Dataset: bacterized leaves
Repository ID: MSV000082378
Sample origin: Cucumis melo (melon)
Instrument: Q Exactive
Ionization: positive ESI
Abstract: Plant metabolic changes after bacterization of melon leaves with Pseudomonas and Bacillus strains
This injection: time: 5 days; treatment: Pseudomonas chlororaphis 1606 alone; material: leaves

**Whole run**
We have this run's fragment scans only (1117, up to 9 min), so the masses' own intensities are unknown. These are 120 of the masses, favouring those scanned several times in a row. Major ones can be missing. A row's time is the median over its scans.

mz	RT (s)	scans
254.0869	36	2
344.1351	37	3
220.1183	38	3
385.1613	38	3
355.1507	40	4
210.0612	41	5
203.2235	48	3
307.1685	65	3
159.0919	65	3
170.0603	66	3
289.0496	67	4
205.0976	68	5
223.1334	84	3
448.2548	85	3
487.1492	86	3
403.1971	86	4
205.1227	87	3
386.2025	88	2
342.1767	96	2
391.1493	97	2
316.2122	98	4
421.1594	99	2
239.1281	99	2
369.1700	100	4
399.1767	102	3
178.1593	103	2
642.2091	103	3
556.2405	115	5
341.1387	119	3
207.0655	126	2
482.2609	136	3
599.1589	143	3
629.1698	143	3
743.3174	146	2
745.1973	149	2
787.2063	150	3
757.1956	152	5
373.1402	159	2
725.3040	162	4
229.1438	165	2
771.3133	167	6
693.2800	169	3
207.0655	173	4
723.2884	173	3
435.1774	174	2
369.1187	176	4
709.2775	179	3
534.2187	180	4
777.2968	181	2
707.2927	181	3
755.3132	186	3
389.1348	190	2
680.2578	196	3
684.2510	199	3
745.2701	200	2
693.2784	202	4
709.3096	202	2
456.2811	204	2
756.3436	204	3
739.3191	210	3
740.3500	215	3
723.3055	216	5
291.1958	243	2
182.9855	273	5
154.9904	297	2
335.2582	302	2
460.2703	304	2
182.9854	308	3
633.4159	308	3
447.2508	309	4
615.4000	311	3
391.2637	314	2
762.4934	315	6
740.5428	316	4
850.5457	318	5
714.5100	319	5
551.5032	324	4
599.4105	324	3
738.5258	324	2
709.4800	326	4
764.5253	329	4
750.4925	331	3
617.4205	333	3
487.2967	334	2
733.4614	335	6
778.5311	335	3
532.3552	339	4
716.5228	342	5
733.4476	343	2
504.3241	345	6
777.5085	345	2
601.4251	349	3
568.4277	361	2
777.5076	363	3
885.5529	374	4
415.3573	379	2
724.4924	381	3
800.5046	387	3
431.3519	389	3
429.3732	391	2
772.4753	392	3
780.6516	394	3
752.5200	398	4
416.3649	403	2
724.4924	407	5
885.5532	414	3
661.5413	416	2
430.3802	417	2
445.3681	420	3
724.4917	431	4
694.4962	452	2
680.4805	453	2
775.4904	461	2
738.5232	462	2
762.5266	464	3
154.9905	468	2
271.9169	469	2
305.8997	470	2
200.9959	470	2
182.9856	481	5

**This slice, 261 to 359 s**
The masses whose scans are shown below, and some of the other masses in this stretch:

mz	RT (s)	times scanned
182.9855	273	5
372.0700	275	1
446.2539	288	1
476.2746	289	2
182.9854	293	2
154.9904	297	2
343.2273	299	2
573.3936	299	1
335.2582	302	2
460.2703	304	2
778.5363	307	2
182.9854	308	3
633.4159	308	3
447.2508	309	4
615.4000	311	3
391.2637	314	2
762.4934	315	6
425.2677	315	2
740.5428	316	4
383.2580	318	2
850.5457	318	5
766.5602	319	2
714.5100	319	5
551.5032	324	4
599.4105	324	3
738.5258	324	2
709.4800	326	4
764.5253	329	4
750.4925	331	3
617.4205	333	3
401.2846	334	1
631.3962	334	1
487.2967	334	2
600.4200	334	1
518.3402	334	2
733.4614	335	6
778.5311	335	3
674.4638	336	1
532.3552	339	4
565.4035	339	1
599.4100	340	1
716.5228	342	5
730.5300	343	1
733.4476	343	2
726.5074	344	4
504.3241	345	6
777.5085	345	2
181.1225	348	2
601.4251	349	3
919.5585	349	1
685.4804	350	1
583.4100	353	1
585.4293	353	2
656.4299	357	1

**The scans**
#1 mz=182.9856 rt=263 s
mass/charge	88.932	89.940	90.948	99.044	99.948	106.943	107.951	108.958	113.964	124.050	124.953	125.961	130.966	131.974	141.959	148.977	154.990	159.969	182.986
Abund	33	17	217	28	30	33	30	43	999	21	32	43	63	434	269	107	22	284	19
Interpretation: Likely inorganic or metal-containing ion.

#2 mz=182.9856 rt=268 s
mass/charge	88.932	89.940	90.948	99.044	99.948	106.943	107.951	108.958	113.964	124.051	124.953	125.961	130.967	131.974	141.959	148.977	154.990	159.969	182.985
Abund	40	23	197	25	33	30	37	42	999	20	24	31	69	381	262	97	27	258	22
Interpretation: Likely inorganic or metal-containing ion.

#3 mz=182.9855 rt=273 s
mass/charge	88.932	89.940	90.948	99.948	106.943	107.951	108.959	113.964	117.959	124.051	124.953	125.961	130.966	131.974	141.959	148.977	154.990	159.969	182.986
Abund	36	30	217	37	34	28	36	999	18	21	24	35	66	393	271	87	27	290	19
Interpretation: Likely inorganic or metal-containing ion.

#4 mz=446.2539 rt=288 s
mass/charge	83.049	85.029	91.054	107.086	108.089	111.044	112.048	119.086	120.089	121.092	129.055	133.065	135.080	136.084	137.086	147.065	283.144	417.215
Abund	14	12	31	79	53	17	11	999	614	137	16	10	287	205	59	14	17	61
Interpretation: C25H36NO6+; most likely C25H32O6 as [M+NH4]+. No structure assigned. A better scan would help confirm this.
Candidates for C25H32O6 [M+NH4]+, with the chance of each: Cc1ccc(C2OC(C(O)CO)C3OC(c4ccc(C)c(C)c4)OC(C)C3O2)cc1C, p=0.11; Cc1ccc(C2OC3COC(c4ccc(C(C)C)cc4)OC3C(C(O)CO)O2)cc1C, p=0.07; Cc1ccc(C2OCC3OC(c4ccc(C(C)C)cc4)OC(C(O)CO)C3O2)cc1C, p=0.04; not listed, p=0.78
Annotated peaks: 107.086 C8H11+; 119.086 C9H11+; 135.080 C9H11O+

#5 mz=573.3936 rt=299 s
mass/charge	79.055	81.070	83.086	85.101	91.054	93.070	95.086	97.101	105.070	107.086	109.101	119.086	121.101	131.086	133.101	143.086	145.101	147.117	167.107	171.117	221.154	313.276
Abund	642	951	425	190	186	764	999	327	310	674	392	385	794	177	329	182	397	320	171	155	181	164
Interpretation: Tentative formulas, best first: C38H53O4+ 0.56; C31H58O7P+ 0.20; C30H57N2O6S+ 0.15. Under C38H53O4+: peaks explained: 221.154 C14H21O2+, 171.117 C13H15+, 167.107 C10H15O2+, 147.117 C11H15+, 145.101 C11H13+, 143.086 C11H11+, 133.101 C10H13+, 131.086 C10H11+, 121.101 C9H13+, 119.086 C9H11+, 109.101 C8H13+, 107.086 C8H11+, 105.070 C8H9+, 97.101 C7H13+, 95.086 C7H11+, 93.070 C7H9+, 91.054 C7H7+, 85.101 C6H13+, 83.086 C6H11+, 81.070 C6H9+, 79.055 C6H7+.

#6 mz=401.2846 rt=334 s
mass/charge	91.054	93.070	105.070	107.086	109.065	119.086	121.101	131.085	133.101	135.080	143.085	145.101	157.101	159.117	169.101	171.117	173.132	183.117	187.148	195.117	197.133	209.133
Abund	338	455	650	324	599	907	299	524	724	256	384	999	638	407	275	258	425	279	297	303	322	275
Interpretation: Tentative formulas, best first: C29H37O+ 0.90. Under C29H37O+: assigned ions: 209.133 C16H17+, 197.133 C15H17+, 195.117 C15H15+, 187.148 C14H19+, 183.117 C14H15+, 173.132 C13H17+, 171.117 C13H15+, 169.101 C13H13+, 159.117 C12H15+, 157.101 C12H13+, 145.101 C11H13+, 143.085 C11H11+, 135.080 C9H11O+, 133.101 C10H13+, 131.085 C10H11+, 121.101 C9H13+, 119.086 C9H11+, 109.065 C7H9O+, 107.086 C8H11+, 105.070 C8H9+, 93.070 C7H9+, 91.054 C7H7+.

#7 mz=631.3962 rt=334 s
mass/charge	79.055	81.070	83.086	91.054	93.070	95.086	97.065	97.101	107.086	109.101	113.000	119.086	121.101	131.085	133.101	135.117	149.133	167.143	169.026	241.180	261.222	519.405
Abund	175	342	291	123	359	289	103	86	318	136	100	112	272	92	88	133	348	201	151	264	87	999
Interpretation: Tentative formulas, best first: C35H55N2O8+ 0.49. By mass alone: 167.143 C11H19O+, 149.133 C11H17+, 135.117 C10H15+, 133.101 C10H13+, 131.085 C10H11+, 121.101 C9H13+, 119.086 C9H11+, 109.101 C8H13+, 107.086 C8H11+, 97.101 C7H13+, 97.065 C6H9O+, 95.086 C7H11+, 93.070 C7H9+, 91.054 C7H7+, 83.086 C6H11+, 81.070 C6H9+, 79.055 C6H7+.

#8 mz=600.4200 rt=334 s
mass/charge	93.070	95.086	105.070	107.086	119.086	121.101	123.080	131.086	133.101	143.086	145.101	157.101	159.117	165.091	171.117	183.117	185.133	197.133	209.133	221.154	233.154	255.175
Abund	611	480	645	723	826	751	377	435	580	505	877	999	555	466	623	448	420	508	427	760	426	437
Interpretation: By mass alone: 171.117 C13H15+, 159.117 C12H15+, 157.101 C12H13+, 145.101 C11H13+, 143.086 C11H11+, 133.101 C10H13+, 131.086 C10H11+, 123.080 C8H11O+, 121.101 C9H13+, 119.086 C9H11+, 107.086 C8H11+, 105.070 C8H9+, 95.086 C7H11+, 93.070 C7H9+.

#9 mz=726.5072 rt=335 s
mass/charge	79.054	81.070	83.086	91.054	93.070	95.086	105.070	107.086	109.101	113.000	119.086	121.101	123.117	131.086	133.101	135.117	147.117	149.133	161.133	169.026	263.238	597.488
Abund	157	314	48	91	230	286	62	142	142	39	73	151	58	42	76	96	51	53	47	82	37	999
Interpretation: [M+NH4]+ of C40H69O8P; a weak lead is CCC=CCC=CCC=CCCCCCCCC(=O)OC(COC(=O)CCCCCCCC=CCC=CCCCCC)COP(=O)(O)OC or something close to it. Class: Glycerophospholipids.
Annotated peaks: 79.054 C6H7+; 81.070 C6H9+; 83.086 C6H11+; 91.054 C7H7+; 93.070 C7H9+; 95.086 C7H11+; 105.070 C8H9+; 107.086 C8H11+; 109.101 C8H13+; 119.086 C9H11+; 121.101 C9H13+; 123.117 C9H15+; 131.086 C10H11+; 133.101 C10H13+; 135.117 C10H15+; 147.117 C11H15+; 149.133 C11H17+; 161.133 C12H17+; 169.026 C4H10O5P+

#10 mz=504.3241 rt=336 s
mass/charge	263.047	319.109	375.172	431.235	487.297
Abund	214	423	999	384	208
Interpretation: Tentatively CC(C)(C)c1cc2c(c(C(C)(C)C)c1)OP(=O)(O)Oc1c(cc(C(C)(C)C)cc1C(C)(C)C)C2 (C29H43O4P, [M+NH4]+).
Candidates for C29H43O4P [M+NH4]+, with the chance of each: CC(C)(C)c1cc2c(c(C(C)(C)C)c1)OP(=O)(O)Oc1c(cc(C(C)(C)C)cc1C(C)(C)C)C2, p=0.63; not listed, p=0.37
Annotated peaks: 263.047 C13H12O4P+; 319.109 C17H20O4P+; 375.172 C21H28O4P+; 431.235 C25H36O4P+; 487.297 C29H44O4P+

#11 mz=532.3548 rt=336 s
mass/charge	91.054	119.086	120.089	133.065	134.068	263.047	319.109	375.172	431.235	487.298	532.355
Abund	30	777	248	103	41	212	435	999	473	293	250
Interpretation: Mass differences fit C2H7N to 487.298. By mass alone: 119.086 C9H11+.

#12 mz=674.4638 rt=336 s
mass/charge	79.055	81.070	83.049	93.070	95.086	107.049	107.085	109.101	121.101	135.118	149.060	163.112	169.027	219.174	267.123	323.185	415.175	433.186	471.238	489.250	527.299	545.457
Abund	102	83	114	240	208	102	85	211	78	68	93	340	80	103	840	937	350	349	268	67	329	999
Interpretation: Likely CC(C)(C)c1cc(CCC(=O)OCC(CO)(CO)COC(=O)CCc2cc(C(C)(C)C)c(O)c(C(C)(C)C)c2)cc(C(C)(C)C)c1O (C39H60O8, [M+NH4]+). Class: Benzene and substituted derivatives. A better scan would help confirm this.
Candidates for C39H60O8 [M+NH4]+, with the chance of each: CC(C)(C)c1cc(CCC(=O)OCC(CO)(CO)COC(=O)CCc2cc(C(C)(C)C)c(O)c(C(C)(C)C)c2)cc(C(C)(C)C)c1O, p=0.72; not listed, p=0.28
Annotated peaks: 79.055 C6H7+; 81.070 C6H9+; 83.049 C5H7O+; 93.070 C7H9+; 95.086 C7H11+; 107.049 C7H7O+ hydroxybenzyl; 107.085 C8H11+; 109.101 C8H13+; 121.101 C9H13+; 135.118 C10H15+; 149.060 C9H9O2+; 163.112 C11H15O+; 219.174 C15H23O+ (*Cc1cc(C(C)(C)C)c(O)c(C(C)(C)C)c1); 267.123 C14H19O5+; 323.185 C18H27O5+; 433.186 C23H29O8+; 489.250 C27H37O8+; 545.457 C35H61O4+

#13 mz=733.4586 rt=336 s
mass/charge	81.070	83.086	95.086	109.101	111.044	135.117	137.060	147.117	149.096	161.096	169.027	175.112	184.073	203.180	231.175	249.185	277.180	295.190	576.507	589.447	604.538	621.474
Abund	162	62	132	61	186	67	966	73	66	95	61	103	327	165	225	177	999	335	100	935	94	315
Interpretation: By mass alone: 149.096 C10H13O+, 147.117 C11H15+, 135.117 C10H15+, 111.044 C6H7O2+, 109.101 C8H13+, 95.086 C7H11+, 83.086 C6H11+, 81.070 C6H9+.

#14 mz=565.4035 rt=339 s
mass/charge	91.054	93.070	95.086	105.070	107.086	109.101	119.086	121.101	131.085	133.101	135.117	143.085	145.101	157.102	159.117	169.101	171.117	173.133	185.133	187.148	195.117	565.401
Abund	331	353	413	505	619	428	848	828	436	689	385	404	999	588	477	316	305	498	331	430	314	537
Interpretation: Level 3: C40H52O2 | [M+H]+ | Alloxanthin or isomer | CC(C#CC1=C(C)CC(O)CC1(C)C)=CC=CC(C)=CC=CC=C(C)C=CC=C(C)C#CC1=C(C)CC(O)CC1(C)C. Compound class: Lipids and lipid-like molecules / Prenol lipids.
Annotated peaks: 105.070 C8H9+; 107.086 C8H11+; 109.101 C8H13+; 119.086 C9H11+; 121.101 C9H13+; 131.085 C10H11+; 133.101 C10H13+; 143.085 C11H11+; 145.101 C11H13+; 157.102 C12H13+; 159.117 C12H15+; 169.101 C13H13+; 171.117 C13H15+; 173.133 C13H17+; 185.133 C14H17+; 187.148 C14H19+; 195.117 C15H15+; 565.401 precursor

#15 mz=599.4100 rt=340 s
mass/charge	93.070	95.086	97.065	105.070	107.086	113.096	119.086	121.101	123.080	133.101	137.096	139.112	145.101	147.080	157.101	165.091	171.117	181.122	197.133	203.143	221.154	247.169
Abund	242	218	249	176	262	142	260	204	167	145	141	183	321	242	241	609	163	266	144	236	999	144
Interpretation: Tentative composition C40H55O4+.
Annotated peaks: 93.070 C7H9+; 95.086 C7H11+; 97.065 C6H9O+; 105.070 C8H9+; 107.086 C8H11+; 113.096 C7H13O+; 119.086 C9H11+; 121.101 C9H13+; 123.080 C8H11O+; 133.101 C10H13+; 137.096 C9H13O+; 139.112 C9H15O+; 145.101 C11H13+; 147.080 C10H11O+; 157.101 C12H13+; 165.091 C10H13O2+; 171.117 C13H15+; 181.122 C11H17O2+; 197.133 C15H17+; 203.143 C14H19O+; 221.154 C14H21O2+; 247.169 C16H23O2+

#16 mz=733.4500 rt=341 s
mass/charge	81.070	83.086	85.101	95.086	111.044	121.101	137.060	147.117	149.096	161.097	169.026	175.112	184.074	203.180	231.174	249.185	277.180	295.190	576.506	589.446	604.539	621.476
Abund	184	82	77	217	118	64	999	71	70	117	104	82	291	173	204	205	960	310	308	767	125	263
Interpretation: By mass alone: 149.096 C10H13O+, 147.117 C11H15+, 121.101 C9H13+, 111.044 C6H7O2+, 95.086 C7H11+, 85.101 C6H13+, 83.086 C6H11+, 81.070 C6H9+.

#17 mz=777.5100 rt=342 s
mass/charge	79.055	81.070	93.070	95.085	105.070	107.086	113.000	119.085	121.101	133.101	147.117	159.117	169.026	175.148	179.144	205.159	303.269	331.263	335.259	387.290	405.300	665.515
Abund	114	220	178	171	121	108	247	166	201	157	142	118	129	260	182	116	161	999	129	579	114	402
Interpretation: By mass alone: 159.117 C12H15+, 147.117 C11H15+, 133.101 C10H13+, 121.101 C9H13+, 119.085 C9H11+, 107.086 C8H11+, 105.070 C8H9+, 95.085 C7H11+, 93.070 C7H9+, 81.070 C6H9+, 79.055 C6H7+.

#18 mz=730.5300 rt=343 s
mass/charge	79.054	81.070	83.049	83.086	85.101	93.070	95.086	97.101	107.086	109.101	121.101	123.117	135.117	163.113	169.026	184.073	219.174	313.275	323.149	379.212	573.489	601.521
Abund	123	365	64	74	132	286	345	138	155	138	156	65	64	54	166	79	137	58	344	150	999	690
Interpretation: Tentative formulas, best first: C40H76NO8S+ 0.88. The first would be C40H75NO8S as [M+H]+. Under C40H76NO8S+: peaks explained: 573.489 C37H65O4+, 379.212 C21H31O6+, 323.149 C17H23O6+, 313.275 C19H37O3+, 219.174 C15H23O+, 163.113 C11H15O+, 135.117 C10H15+, 123.117 C9H15+, 121.101 C9H13+, 109.101 C8H13+, 107.086 C8H11+, 97.101 C7H13+, 95.086 C7H11+, 93.070 C7H9+, 85.101 C6H13+, 83.086 C6H11+, 83.049 C5H7O+, 81.070 C6H9+, 79.054 C6H7+.

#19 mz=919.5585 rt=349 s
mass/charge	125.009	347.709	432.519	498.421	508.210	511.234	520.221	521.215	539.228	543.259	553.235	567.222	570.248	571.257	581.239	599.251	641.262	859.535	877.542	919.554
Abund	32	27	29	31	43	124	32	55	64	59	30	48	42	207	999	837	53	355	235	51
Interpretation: Tentative composition C55H75N4O8+.
Annotated peaks: 539.228 C31H31N4O5+; 543.259 C31H35N4O5+; 567.222 C32H31N4O6+; 570.248 C34H36NO7+; 581.239 C33H33N4O6+; 599.251 C33H35N4O7+; 641.262 C35H37N4O8+; 859.535 C53H71N4O6+; 919.554 precursor

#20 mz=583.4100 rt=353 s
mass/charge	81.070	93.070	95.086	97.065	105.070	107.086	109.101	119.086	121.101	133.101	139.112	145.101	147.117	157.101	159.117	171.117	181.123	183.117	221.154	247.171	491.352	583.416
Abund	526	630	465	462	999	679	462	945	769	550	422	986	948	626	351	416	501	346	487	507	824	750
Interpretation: Tentative formulas, best first: C35H55N2O5+ 0.14. By mass alone: 171.117 C13H15+, 159.117 C12H15+, 157.101 C12H13+, 147.117 C11H15+, 145.101 C11H13+, 139.112 C9H15O+, 133.101 C10H13+, 121.101 C9H13+, 119.086 C9H11+, 109.101 C8H13+, 107.086 C8H11+, 105.070 C8H9+, 97.065 C6H9O+, 95.086 C7H11+, 93.070 C7H9+, 81.070 C6H9+.

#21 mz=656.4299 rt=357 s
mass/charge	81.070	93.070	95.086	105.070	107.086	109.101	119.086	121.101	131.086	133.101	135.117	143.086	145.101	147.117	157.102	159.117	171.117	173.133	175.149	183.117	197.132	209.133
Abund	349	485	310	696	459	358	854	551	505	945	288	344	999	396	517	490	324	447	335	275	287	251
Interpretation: Tentative formulas, best first: C35H63NO8P+ 0.56. The first would be C35H62NO8P as [M+H]+. Under C35H63NO8P+: peaks explained: 209.133 C16H17+, 197.132 C15H17+, 183.117 C14H15+, 175.149 C13H19+, 173.133 C13H17+, 171.117 C13H15+, 159.117 C12H15+, 157.102 C12H13+, 147.117 C11H15+, 145.101 C11H13+, 143.086 C11H11+, 135.117 C10H15+, 133.101 C10H13+, 131.086 C10H11+, 121.101 C9H13+, 119.086 C9H11+, 109.101 C8H13+, 107.086 C8H11+, 105.070 C8H9+, 95.086 C7H11+, 93.070 C7H9+, 81.070 C6H9+.

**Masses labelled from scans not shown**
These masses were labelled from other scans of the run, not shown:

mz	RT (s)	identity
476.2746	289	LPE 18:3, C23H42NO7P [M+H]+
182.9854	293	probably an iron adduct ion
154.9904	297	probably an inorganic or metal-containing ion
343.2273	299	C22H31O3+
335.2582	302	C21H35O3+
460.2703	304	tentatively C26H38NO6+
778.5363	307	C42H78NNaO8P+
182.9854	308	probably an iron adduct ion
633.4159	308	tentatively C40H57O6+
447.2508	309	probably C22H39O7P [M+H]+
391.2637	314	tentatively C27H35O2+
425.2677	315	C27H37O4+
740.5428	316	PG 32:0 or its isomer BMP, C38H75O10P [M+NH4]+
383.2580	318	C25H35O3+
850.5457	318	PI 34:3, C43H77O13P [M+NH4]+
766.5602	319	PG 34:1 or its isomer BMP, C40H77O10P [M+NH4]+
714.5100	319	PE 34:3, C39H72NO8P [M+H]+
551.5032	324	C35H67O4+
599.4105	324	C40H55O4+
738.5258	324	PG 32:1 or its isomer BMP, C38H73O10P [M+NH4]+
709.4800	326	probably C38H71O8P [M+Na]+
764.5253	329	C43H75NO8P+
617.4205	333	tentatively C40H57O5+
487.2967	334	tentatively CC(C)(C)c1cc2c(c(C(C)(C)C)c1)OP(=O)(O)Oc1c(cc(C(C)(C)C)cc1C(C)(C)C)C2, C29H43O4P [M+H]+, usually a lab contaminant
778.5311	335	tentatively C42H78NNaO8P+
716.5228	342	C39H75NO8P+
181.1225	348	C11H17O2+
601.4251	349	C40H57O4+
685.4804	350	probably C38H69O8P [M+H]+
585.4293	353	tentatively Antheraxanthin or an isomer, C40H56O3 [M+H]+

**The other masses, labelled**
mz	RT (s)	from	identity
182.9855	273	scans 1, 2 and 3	probably an inorganic or metal-containing ion
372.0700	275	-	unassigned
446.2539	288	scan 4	probably C25H32O6 [M+NH4]+
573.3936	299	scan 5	unassigned
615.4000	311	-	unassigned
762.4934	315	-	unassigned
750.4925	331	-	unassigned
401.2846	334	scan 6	unassigned
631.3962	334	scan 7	unassigned
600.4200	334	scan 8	unassigned
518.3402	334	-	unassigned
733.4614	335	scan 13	unassigned
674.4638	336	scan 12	likely CC(C)(C)c1cc(CCC(=O)OCC(CO)(CO)COC(=O)CCc2cc(C(C)(C)C)c(O)c(C(C)(C)C)c2)cc(C(C)(C)C)c1O, C39H60O8 [M+NH4]+, usually a lab contaminant
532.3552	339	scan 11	unassigned
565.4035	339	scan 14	tentatively Alloxanthin or an isomer, C40H52O2 [M+H]+
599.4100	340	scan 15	tentatively C40H55O4+
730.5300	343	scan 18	unassigned
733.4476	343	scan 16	unassigned
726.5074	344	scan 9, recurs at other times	tentatively CCC=CCC=CCC=CCCCCCCCC(=O)OC(COC(=O)CCCCCCCC=CCC=CCCCCC)COP(=O)(O)OC or an isomer, C40H69O8P [M+NH4]+ (perhaps background, or a peak's tail)
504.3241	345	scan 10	tentatively CC(C)(C)c1cc2c(c(C(C)(C)C)c1)OP(=O)(O)Oc1c(cc(C(C)(C)C)cc1C(C)(C)C)C2, C29H43O4P [M+NH4]+, usually a lab contaminant
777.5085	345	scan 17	unassigned
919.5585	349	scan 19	tentatively C55H75N4O8+
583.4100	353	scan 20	unassigned
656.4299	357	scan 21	unassigned